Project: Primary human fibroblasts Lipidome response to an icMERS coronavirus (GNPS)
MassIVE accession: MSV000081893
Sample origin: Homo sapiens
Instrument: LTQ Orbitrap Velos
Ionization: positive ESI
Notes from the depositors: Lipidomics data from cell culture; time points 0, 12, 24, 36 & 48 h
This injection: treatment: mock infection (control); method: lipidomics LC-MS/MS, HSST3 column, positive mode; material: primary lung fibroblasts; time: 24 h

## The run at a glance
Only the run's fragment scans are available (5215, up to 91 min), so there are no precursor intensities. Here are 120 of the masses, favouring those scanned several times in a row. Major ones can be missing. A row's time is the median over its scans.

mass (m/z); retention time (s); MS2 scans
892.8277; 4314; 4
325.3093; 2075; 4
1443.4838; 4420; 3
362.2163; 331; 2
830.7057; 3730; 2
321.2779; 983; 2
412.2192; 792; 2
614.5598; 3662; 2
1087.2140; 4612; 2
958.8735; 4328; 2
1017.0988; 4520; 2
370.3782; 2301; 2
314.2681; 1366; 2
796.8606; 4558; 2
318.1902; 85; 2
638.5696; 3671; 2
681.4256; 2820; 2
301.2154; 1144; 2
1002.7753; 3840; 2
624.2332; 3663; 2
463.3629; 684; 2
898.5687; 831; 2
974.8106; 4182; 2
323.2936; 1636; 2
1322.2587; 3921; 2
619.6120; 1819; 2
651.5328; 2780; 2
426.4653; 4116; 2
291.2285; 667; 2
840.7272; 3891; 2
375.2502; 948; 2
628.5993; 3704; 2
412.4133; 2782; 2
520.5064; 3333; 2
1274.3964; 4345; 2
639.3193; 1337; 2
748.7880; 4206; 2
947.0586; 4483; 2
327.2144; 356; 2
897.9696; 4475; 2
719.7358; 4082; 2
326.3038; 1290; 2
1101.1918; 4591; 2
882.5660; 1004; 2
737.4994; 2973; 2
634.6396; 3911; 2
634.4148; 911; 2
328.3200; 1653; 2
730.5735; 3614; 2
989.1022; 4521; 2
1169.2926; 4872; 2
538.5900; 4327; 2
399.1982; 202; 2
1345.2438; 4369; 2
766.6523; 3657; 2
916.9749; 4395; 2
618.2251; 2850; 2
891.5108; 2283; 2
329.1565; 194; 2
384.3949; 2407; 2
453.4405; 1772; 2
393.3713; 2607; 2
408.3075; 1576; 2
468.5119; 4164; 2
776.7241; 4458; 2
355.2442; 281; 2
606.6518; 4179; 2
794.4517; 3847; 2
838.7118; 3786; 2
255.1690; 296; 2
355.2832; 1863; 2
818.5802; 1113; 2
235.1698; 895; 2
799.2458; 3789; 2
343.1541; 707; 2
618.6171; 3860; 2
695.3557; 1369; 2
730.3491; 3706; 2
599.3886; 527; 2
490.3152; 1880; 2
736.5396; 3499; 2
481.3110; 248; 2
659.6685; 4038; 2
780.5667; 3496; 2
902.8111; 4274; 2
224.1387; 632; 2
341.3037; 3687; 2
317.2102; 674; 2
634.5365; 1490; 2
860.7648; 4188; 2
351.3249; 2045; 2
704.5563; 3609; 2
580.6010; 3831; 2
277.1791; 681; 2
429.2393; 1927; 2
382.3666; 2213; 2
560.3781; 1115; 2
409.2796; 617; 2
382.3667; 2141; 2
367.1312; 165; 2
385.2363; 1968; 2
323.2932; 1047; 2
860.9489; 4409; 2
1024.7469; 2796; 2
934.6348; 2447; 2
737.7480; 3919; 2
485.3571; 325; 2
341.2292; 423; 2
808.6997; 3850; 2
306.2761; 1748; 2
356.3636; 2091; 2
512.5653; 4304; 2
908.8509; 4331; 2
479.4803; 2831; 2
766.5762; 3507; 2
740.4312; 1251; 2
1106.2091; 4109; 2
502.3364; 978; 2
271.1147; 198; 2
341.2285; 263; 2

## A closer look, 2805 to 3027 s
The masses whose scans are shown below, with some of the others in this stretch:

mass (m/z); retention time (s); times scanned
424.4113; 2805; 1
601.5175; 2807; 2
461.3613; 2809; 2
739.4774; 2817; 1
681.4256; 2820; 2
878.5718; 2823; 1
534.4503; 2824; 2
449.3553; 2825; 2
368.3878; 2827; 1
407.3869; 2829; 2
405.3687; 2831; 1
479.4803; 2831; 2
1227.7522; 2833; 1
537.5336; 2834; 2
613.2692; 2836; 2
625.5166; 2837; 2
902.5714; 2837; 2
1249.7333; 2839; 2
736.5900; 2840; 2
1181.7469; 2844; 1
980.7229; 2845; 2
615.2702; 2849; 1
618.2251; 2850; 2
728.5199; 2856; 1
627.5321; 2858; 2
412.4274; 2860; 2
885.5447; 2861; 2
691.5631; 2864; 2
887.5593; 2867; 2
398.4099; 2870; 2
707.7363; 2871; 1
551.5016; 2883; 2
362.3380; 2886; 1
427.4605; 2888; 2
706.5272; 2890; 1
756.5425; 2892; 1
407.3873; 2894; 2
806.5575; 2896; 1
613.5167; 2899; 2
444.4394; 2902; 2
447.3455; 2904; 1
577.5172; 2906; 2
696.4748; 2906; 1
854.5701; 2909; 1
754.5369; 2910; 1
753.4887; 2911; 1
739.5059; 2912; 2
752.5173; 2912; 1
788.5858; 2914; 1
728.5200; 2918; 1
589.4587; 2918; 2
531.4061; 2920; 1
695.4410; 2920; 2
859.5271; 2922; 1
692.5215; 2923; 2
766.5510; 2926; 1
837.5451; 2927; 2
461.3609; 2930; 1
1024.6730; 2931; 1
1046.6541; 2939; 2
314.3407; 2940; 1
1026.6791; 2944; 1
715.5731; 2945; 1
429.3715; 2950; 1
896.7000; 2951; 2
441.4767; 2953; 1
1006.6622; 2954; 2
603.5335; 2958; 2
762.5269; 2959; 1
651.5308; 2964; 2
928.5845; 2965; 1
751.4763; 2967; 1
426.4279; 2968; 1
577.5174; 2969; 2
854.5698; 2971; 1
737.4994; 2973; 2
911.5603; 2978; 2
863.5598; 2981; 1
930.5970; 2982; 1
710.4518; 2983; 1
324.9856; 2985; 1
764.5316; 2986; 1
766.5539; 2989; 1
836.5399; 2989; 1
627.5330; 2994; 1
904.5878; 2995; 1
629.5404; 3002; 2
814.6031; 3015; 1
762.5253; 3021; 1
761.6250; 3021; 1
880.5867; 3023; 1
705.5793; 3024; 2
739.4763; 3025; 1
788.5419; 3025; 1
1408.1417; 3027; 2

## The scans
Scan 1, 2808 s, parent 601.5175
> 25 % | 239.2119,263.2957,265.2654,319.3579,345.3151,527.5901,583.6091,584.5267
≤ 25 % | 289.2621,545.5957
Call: Ion formula probably C39H69O4+.

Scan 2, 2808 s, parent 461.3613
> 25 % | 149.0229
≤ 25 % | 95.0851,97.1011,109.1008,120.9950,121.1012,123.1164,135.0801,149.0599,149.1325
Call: Likely formula C29H48O4 ([M+H]+, ion C29H49O4+). Likely class: Benzene and substituted derivatives.
Structure candidates for C29H48O4 [M+H]+, most likely first: 19% 1-O-decyl 2-O-undecyl benzene-1,2-dicarboxylate, CCCCCCCCCCCOC(=O)c1ccccc1C(=O)OCCCCCCCCCC; 7% 2-henicosoxycarbonylbenzoic acid, CCCCCCCCCCCCCCCCCCCCCOC(=O)c1ccccc1C(=O)O; 3% 1-O-decyl 2-O-(9-methyldecyl) benzene-1,2-dicarboxylate, CCCCCCCCCCOC(=O)c1ccccc1C(=O)OCCCCCCCCC(C)C; 71% something else
Annotated peaks: 95.0851 C7H11+; 97.1011 C7H13+; 109.1008 C8H13+; 121.1012 C9H13+; 123.1164 C9H15+; 135.0801 C9H11O+; 149.0229 C8H5O3+; 149.0599 C9H9O2+; 149.1325 C11H17+

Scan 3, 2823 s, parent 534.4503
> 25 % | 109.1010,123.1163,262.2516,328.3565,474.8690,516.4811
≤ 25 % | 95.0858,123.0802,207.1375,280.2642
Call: Ion formula C33H60NO4+; adduct and structure open.
Annotated peaks: 95.0858 C7H11+; 109.1010 C8H13+; 123.0802 C8H11O+; 123.1163 C9H15+; 207.1375 C13H19O2+; 262.2516 C18H32N+; 280.2642 C18H34NO+; 328.3565 C21H46NO+

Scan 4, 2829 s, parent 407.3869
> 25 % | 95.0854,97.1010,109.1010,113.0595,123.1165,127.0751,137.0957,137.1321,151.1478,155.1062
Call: Ion formula C27H51O2+; adduct and structure open.
Annotated peaks: 95.0854 C7H11+; 97.1010 C7H13+; 109.1010 C8H13+; 113.0595 C6H9O2+; 123.1165 C9H15+; 127.0751 C7H11O2+; 137.0957 C9H13O+; 137.1321 C10H17+; 151.1478 C11H19+; 155.1062 C9H15O2+

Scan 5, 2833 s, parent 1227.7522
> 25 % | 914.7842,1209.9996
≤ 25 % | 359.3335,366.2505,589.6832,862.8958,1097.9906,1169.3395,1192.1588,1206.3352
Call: Ion formula probably C60H111N2O23+. Another ion of the same compound would help confirm this. Much of the strong signal is not assigned to this ion.

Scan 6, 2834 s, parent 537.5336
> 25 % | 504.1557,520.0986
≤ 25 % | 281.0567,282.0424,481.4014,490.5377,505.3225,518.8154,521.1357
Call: Ion formula probably C34H69N2O2+. A better scan would help confirm this. Much of the strong signal is not assigned to this ion.

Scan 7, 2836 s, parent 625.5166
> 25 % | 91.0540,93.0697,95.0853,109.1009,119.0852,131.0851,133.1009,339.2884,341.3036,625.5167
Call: Likely formula C41H70O5 ([M+H-H2O]+, ion C41H69O4+). Likely class: Glycerolipids.
Annotated peaks: 91.0540 C7H7+; 93.0697 C7H9+; 95.0853 C7H11+; 109.1009 C8H13+; 119.0852 C9H11+; 131.0851 C10H11+; 133.1009 C10H13+; 339.2884 C21H39O3+; 341.3036 C21H41O3+; 625.5167 precursor

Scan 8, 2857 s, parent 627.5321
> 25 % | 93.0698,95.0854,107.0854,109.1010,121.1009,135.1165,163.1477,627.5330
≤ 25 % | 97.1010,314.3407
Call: Likely formula C41H72O5 ([M+H-H2O]+, ion C41H71O4+). Likely class: Glycerolipids.
Annotated peaks: 93.0698 C7H9+; 95.0854 C7H11+; 97.1010 C7H13+; 107.0854 C8H11+; 109.1010 C8H13+; 121.1009 C9H13+; 135.1165 C10H15+; 163.1477 C12H19+; 627.5330 precursor

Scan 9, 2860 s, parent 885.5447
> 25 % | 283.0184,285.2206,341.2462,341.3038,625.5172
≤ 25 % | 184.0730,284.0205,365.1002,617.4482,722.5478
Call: Likely formula C47H81O13P ([M+H]+, ion C47H82O13P+). Likely class: Glycerophospholipids.
Annotated peaks: 285.2206 C20H29O+; 341.2462 C23H33O2+; 341.3038 C21H41O3+; 722.5478 C46H74O6+•

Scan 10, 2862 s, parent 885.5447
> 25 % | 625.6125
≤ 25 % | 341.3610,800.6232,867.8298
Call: Ion formula C47H82O13P+; adduct and structure open. A better scan would help confirm this.

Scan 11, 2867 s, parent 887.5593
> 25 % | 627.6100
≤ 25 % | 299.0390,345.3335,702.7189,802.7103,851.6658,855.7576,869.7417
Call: Ion formula C47H84O13P+; adduct and structure open. A better scan would help confirm this.

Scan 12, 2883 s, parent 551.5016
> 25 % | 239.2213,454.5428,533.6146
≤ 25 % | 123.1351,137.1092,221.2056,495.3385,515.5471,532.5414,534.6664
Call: Ion formula C35H67O4+; adduct and structure open. A better scan would help confirm this.

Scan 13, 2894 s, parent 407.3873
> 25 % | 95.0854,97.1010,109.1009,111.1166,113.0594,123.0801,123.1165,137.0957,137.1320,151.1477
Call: Ion formula C27H51O2+; adduct and structure open.
Annotated peaks: 95.0854 C7H11+; 97.1010 C7H13+; 109.1009 C8H13+; 111.1166 C8H15+; 113.0594 C6H9O2+; 123.0801 C8H11O+; 123.1165 C9H15+; 137.0957 C9H13O+; 137.1320 C10H17+; 151.1477 C11H19+

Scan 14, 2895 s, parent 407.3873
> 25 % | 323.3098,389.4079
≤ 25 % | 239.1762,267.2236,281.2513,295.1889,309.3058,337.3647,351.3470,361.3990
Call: Ion formula C27H51O2+; adduct and structure open. A better scan would help confirm this. Much of the strong signal is not assigned to this ion.

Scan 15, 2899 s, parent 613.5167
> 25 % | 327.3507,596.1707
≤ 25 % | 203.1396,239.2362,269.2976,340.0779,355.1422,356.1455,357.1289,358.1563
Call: Ion formula probably C40H69O4+. Much of the strong signal is not assigned to this ion.

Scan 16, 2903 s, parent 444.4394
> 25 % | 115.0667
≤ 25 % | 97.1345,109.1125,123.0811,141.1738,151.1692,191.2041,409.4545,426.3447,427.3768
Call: Ion formula probably C27H58NO3+. A better scan would help confirm this. Much of the strong signal is not assigned to this ion.

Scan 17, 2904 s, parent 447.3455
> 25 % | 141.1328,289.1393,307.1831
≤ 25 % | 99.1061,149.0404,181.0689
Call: Ion formula probably C28H47O4+. Much of the strong signal is not assigned to this ion.

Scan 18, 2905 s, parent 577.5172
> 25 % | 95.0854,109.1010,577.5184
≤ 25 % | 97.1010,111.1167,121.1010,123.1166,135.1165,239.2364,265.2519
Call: Ion formula C37H69O4+; adduct and structure open. Likely class: Glycerolipids.
Annotated peaks: 95.0854 C7H11+; 97.1010 C7H13+; 109.1010 C8H13+; 111.1167 C8H15+; 121.1010 C9H13+; 123.1166 C9H15+; 135.1165 C10H15+; 239.2364 C16H31O+; 265.2519 C18H33O+; 577.5184 precursor

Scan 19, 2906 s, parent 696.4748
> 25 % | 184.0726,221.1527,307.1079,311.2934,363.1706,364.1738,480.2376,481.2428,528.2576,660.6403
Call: No annotation.

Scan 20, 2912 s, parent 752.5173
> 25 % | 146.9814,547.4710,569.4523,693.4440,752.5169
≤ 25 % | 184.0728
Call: Likely formula C40H76NO8P ([M+Na]+, ion C40H76NNaO8P+). Likely class: Glycerophospholipids.
Annotated peaks: 146.9814 C2H5NaO4P+; 693.4440 C37H67NaO8P+ loss of C3H9N; 752.5169 precursor

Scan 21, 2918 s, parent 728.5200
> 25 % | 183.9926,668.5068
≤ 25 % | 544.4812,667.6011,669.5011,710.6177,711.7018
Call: Ion formula probably C40H75NO8P+. A better scan would help confirm this.

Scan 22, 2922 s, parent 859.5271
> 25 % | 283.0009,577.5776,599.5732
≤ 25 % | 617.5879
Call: Ion formula probably C43H81NaO13P+. A better scan would help confirm this.

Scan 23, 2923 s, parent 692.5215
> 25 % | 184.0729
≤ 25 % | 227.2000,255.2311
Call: Likely formula C37H74NO8P ([M+H]+, ion C37H75NO8P+).
Annotated peaks: 184.0729 C5H15NO4P+; 227.2000 C14H27O2+; 255.2311 C16H31O2+

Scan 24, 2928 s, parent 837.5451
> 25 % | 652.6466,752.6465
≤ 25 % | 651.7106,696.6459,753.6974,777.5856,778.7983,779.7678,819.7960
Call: Ion formula probably C43H82O13P+. Another ion of the same compound would help confirm this. Much of the strong signal is not assigned to this ion.

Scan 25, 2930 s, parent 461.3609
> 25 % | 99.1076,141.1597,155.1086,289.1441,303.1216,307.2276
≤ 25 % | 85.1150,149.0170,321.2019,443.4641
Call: Ion formula C29H49O4+; adduct and structure open. A better scan would help confirm this. Much of the strong signal is not assigned to this ion.

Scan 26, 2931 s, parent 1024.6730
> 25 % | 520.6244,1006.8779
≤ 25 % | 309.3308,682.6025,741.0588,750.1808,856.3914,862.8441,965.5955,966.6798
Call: Ion formula probably C52H98NO18+. Another ion of the same compound would help confirm this. Much of the strong signal is not assigned to this ion.

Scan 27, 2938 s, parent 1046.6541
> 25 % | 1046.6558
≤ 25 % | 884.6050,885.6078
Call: Likely formula C52H97NO18 ([M+Na]+, ion C52H97NNaO18+).
Structure candidates for C52H97NO18 [M+Na]+, most likely first: 11% CCCCCCCCCCCCCC=CC(O)C(COC1OC(CO)C(OC2OC(CO)C(OC3OC(CO)C(O)C(O)C3O)C(O)C2O)C(O)C1O)NC(=O)CCCCCCCCCCCCCCC; 7% iGb3Cer d18:1/16:0, CCCCCCCCCCCCCC=CC(O)C(COC1OC(CO)C(OC2OC(CO)C(O)C(OC3OC(CO)C(O)C(O)C3O)C2O)C(O)C1O)NC(=O)CCCCCCCCCCCCCCC; 82% something else
Annotated peaks: 884.6050 C46H87NNaO13+; 1046.6558 precursor

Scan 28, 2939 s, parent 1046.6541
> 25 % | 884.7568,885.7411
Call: Ion formula probably C52H97NNaO18+. A better scan would help confirm this.

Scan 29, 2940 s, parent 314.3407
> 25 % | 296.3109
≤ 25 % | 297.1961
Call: Ion formula probably C20H44NO+.

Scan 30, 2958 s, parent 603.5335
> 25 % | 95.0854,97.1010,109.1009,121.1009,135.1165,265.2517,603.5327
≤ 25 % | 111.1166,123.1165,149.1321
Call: Likely formula C39H72O5 ([M+H-H2O]+, ion C39H71O4+). Likely class: Glycerolipids.
Annotated peaks: 95.0854 C7H11+; 97.1010 C7H13+; 109.1009 C8H13+; 111.1166 C8H15+; 121.1009 C9H13+; 123.1165 C9H15+; 135.1165 C10H15+; 149.1321 C11H17+; 265.2517 C18H33O+; 603.5327 precursor

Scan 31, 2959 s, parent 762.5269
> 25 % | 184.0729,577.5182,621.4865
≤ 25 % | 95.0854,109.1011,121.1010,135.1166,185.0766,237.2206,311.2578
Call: phosphatidylserine; PS 34:1; C40H76NO10P; [M+H]+. Only the total of carbons and double bonds is known.
Annotated peaks: 95.0854 C7H11+; 109.1011 C8H13+; 121.1010 C9H13+; 135.1166 C10H15+; 237.2206 C16H29O+; 311.2578 C19H35O3+; 577.5182 C37H69O4+

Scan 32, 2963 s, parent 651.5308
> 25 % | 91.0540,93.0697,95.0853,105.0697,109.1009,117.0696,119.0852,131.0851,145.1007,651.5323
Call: Likely formula C43H72O5 ([M+H-H2O]+, ion C43H71O4+).
Annotated peaks: 91.0540 C7H7+; 93.0697 C7H9+; 95.0853 C7H11+; 105.0697 C8H9+; 109.1009 C8H13+; 117.0696 C9H9+; 119.0852 C9H11+; 131.0851 C10H11+; 145.1007 C11H13+; 651.5323 precursor

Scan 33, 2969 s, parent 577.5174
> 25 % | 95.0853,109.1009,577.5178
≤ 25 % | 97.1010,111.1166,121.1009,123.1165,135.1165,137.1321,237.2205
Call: Ion formula C37H69O4+; adduct and structure open. Likely class: Glycerolipids.
Annotated peaks: 95.0853 C7H11+; 97.1010 C7H13+; 109.1009 C8H13+; 111.1166 C8H15+; 121.1009 C9H13+; 123.1165 C9H15+; 135.1165 C10H15+; 137.1321 C10H17+; 237.2205 C16H29O+; 577.5178 precursor

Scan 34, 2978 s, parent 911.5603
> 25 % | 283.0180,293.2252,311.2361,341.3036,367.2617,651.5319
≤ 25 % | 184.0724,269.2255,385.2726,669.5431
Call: Likely formula C49H83O13P ([M+H]+, ion C49H84O13P+). Likely class: Glycerophospholipids.
Annotated peaks: 269.2255 C20H29+; 293.2252 C22H29+; 311.2361 C22H31O+; 341.3036 C21H41O3+; 385.2726 C25H37O3+

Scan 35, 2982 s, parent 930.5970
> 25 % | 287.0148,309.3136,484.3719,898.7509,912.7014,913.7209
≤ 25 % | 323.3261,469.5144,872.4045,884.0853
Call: Ion formula probably C49H87NO13P+. What was isolated is the M+2 isotope of that ion.

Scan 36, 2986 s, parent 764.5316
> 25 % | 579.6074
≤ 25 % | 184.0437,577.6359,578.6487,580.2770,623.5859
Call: Ion formula probably C40H77NO10P+. What was isolated is the M+2 isotope of that ion.

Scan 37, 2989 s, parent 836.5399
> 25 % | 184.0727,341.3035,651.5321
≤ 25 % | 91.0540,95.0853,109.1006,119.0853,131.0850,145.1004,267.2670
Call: Level 3: PS 40:6 | C46H78NO10P | [M+H]+.
Annotated peaks: 91.0540 C7H7+; 95.0853 C7H11+; 109.1006 C8H13+; 119.0853 C9H11+; 131.0850 C10H11+; 145.1004 C11H13+; 267.2670 C18H35O+; 341.3035 C21H41O3+

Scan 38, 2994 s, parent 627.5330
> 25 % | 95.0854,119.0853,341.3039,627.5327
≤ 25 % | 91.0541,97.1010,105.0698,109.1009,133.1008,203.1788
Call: Likely formula C41H72O5 ([M+H-H2O]+, ion C41H71O4+). Likely class: Glycerolipids.
Annotated peaks: 91.0541 C7H7+; 95.0854 C7H11+; 97.1010 C7H13+; 105.0698 C8H9+; 109.1009 C8H13+; 119.0853 C9H11+; 133.1008 C10H13+; 203.1788 C15H23+; 341.3039 C21H41O3+; 627.5327 precursor

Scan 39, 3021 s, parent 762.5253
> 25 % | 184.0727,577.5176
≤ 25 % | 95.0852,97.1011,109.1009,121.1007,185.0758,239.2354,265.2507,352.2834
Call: Fragments are those of a phosphatidylserine. Mass fits PS 34:1, C40H76NO10P, as [M+H]+.
Annotated peaks: 95.0852 C7H11+; 97.1011 C7H13+; 109.1009 C8H13+; 121.1007 C9H13+; 239.2354 C16H31O+; 265.2507 C18H33O+; 352.2834 C21H38NO3+; 577.5176 C37H69O4+

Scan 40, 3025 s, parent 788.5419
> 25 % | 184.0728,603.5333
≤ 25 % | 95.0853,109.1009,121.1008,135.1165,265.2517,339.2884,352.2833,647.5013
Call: Level 3: PS 36:2 | C42H78NO10P | [M+H]+.
Annotated peaks: 95.0853 C7H11+; 265.2517 C18H33O+; 339.2884 C21H39O3+; 352.2833 C21H38NO3+; 603.5333 C39H71O4+; 647.5013 C36H72O7P+

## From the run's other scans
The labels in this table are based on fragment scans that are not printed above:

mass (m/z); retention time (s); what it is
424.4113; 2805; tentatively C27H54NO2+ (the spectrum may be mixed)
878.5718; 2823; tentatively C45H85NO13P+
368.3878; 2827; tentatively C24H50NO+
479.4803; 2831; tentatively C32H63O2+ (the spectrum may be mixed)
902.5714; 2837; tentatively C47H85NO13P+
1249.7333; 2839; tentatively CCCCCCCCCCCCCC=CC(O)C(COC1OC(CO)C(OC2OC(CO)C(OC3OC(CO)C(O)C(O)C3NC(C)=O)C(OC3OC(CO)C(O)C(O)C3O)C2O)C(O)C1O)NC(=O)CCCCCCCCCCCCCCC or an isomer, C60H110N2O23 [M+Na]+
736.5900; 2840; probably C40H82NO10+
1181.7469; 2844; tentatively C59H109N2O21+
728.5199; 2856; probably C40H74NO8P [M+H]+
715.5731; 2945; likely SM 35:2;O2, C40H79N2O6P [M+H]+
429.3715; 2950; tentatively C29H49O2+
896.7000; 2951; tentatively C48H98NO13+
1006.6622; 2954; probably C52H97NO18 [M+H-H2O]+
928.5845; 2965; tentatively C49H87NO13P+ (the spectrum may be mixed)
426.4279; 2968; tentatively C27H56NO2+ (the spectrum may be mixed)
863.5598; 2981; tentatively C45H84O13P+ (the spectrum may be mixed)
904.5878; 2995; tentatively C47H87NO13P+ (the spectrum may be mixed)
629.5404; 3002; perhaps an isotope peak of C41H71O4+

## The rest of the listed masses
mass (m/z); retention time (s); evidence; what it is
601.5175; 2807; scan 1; tentatively C39H69O4+
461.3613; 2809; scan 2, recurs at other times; probably C29H48O4 [M+H]+ (perhaps background, or a peak's tail)
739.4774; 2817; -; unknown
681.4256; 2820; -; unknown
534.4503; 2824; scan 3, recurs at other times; C33H60NO4+ (perhaps background, or a peak's tail)
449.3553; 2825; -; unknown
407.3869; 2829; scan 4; C27H51O2+
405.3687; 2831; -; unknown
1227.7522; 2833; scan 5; tentatively C60H111N2O23+ (the spectrum may be mixed)
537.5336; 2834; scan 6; tentatively C34H69N2O2+ (the spectrum may be mixed)
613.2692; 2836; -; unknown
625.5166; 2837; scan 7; probably C41H70O5 [M+H-H2O]+
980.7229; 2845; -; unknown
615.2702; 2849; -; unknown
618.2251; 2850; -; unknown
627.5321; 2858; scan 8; probably C41H72O5 [M+H-H2O]+
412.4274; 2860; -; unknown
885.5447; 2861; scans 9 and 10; probably C47H81O13P [M+H]+
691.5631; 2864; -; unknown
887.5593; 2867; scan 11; probably C47H84O13P+
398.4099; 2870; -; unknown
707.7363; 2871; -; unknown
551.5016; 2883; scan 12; probably C35H67O4+
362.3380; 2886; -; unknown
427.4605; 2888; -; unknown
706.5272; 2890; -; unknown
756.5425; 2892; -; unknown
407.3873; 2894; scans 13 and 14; C27H51O2+
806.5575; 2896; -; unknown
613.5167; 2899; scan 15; tentatively C40H69O4+ (the spectrum may be mixed)
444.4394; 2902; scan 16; tentatively C27H58NO3+ (the spectrum may be mixed)
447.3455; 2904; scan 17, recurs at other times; tentatively C28H47O4+ (the spectrum may be mixed) (perhaps background, or a peak's tail)
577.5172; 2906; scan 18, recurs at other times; C37H69O4+ (perhaps background, or a peak's tail)
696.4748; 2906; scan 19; unknown
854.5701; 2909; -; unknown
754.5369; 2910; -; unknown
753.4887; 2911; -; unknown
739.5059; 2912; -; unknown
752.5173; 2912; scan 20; probably C40H76NO8P [M+Na]+
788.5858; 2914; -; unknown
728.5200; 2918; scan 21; tentatively C40H75NO8P+
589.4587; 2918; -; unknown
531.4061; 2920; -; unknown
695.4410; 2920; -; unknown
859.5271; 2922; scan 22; tentatively C43H81NaO13P+
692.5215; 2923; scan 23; probably C37H74NO8P [M+H]+
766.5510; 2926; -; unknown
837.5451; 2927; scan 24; tentatively C43H82O13P+ (the spectrum may be mixed)
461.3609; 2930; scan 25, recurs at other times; probably C29H49O4+ (the spectrum may be mixed) (perhaps background, or a peak's tail)
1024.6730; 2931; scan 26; tentatively C52H98NO18+ (the spectrum may be mixed)
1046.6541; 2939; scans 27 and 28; probably C52H97NO18 [M+Na]+
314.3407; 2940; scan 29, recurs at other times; tentatively C20H44NO+ (perhaps background, or a peak's tail)
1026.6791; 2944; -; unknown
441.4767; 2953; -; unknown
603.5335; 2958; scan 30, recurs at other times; probably C39H72O5 [M+H-H2O]+ (perhaps background, or a peak's tail)
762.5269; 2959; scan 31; PS 34:1, C40H76NO10P [M+H]+
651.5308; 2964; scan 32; probably C43H72O5 [M+H-H2O]+
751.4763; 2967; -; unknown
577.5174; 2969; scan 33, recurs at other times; C37H69O4+ (perhaps background, or a peak's tail)
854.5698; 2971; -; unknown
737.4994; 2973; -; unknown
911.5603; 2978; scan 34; probably C49H83O13P [M+H]+
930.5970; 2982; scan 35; perhaps an isotope peak of C49H87NO13P+
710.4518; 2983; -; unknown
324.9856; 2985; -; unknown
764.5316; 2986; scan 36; perhaps an isotope peak of C40H77NO10P+
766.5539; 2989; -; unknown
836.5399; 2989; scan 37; PS 40:6, C46H78NO10P [M+H]+
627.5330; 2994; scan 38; probably C41H72O5 [M+H-H2O]+
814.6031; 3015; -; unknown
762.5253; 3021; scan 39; PS 34:1, C40H76NO10P [M+H]+
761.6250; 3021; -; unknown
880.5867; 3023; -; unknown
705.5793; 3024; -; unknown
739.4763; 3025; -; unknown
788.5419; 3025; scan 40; PS 36:2, C42H78NO10P [M+H]+
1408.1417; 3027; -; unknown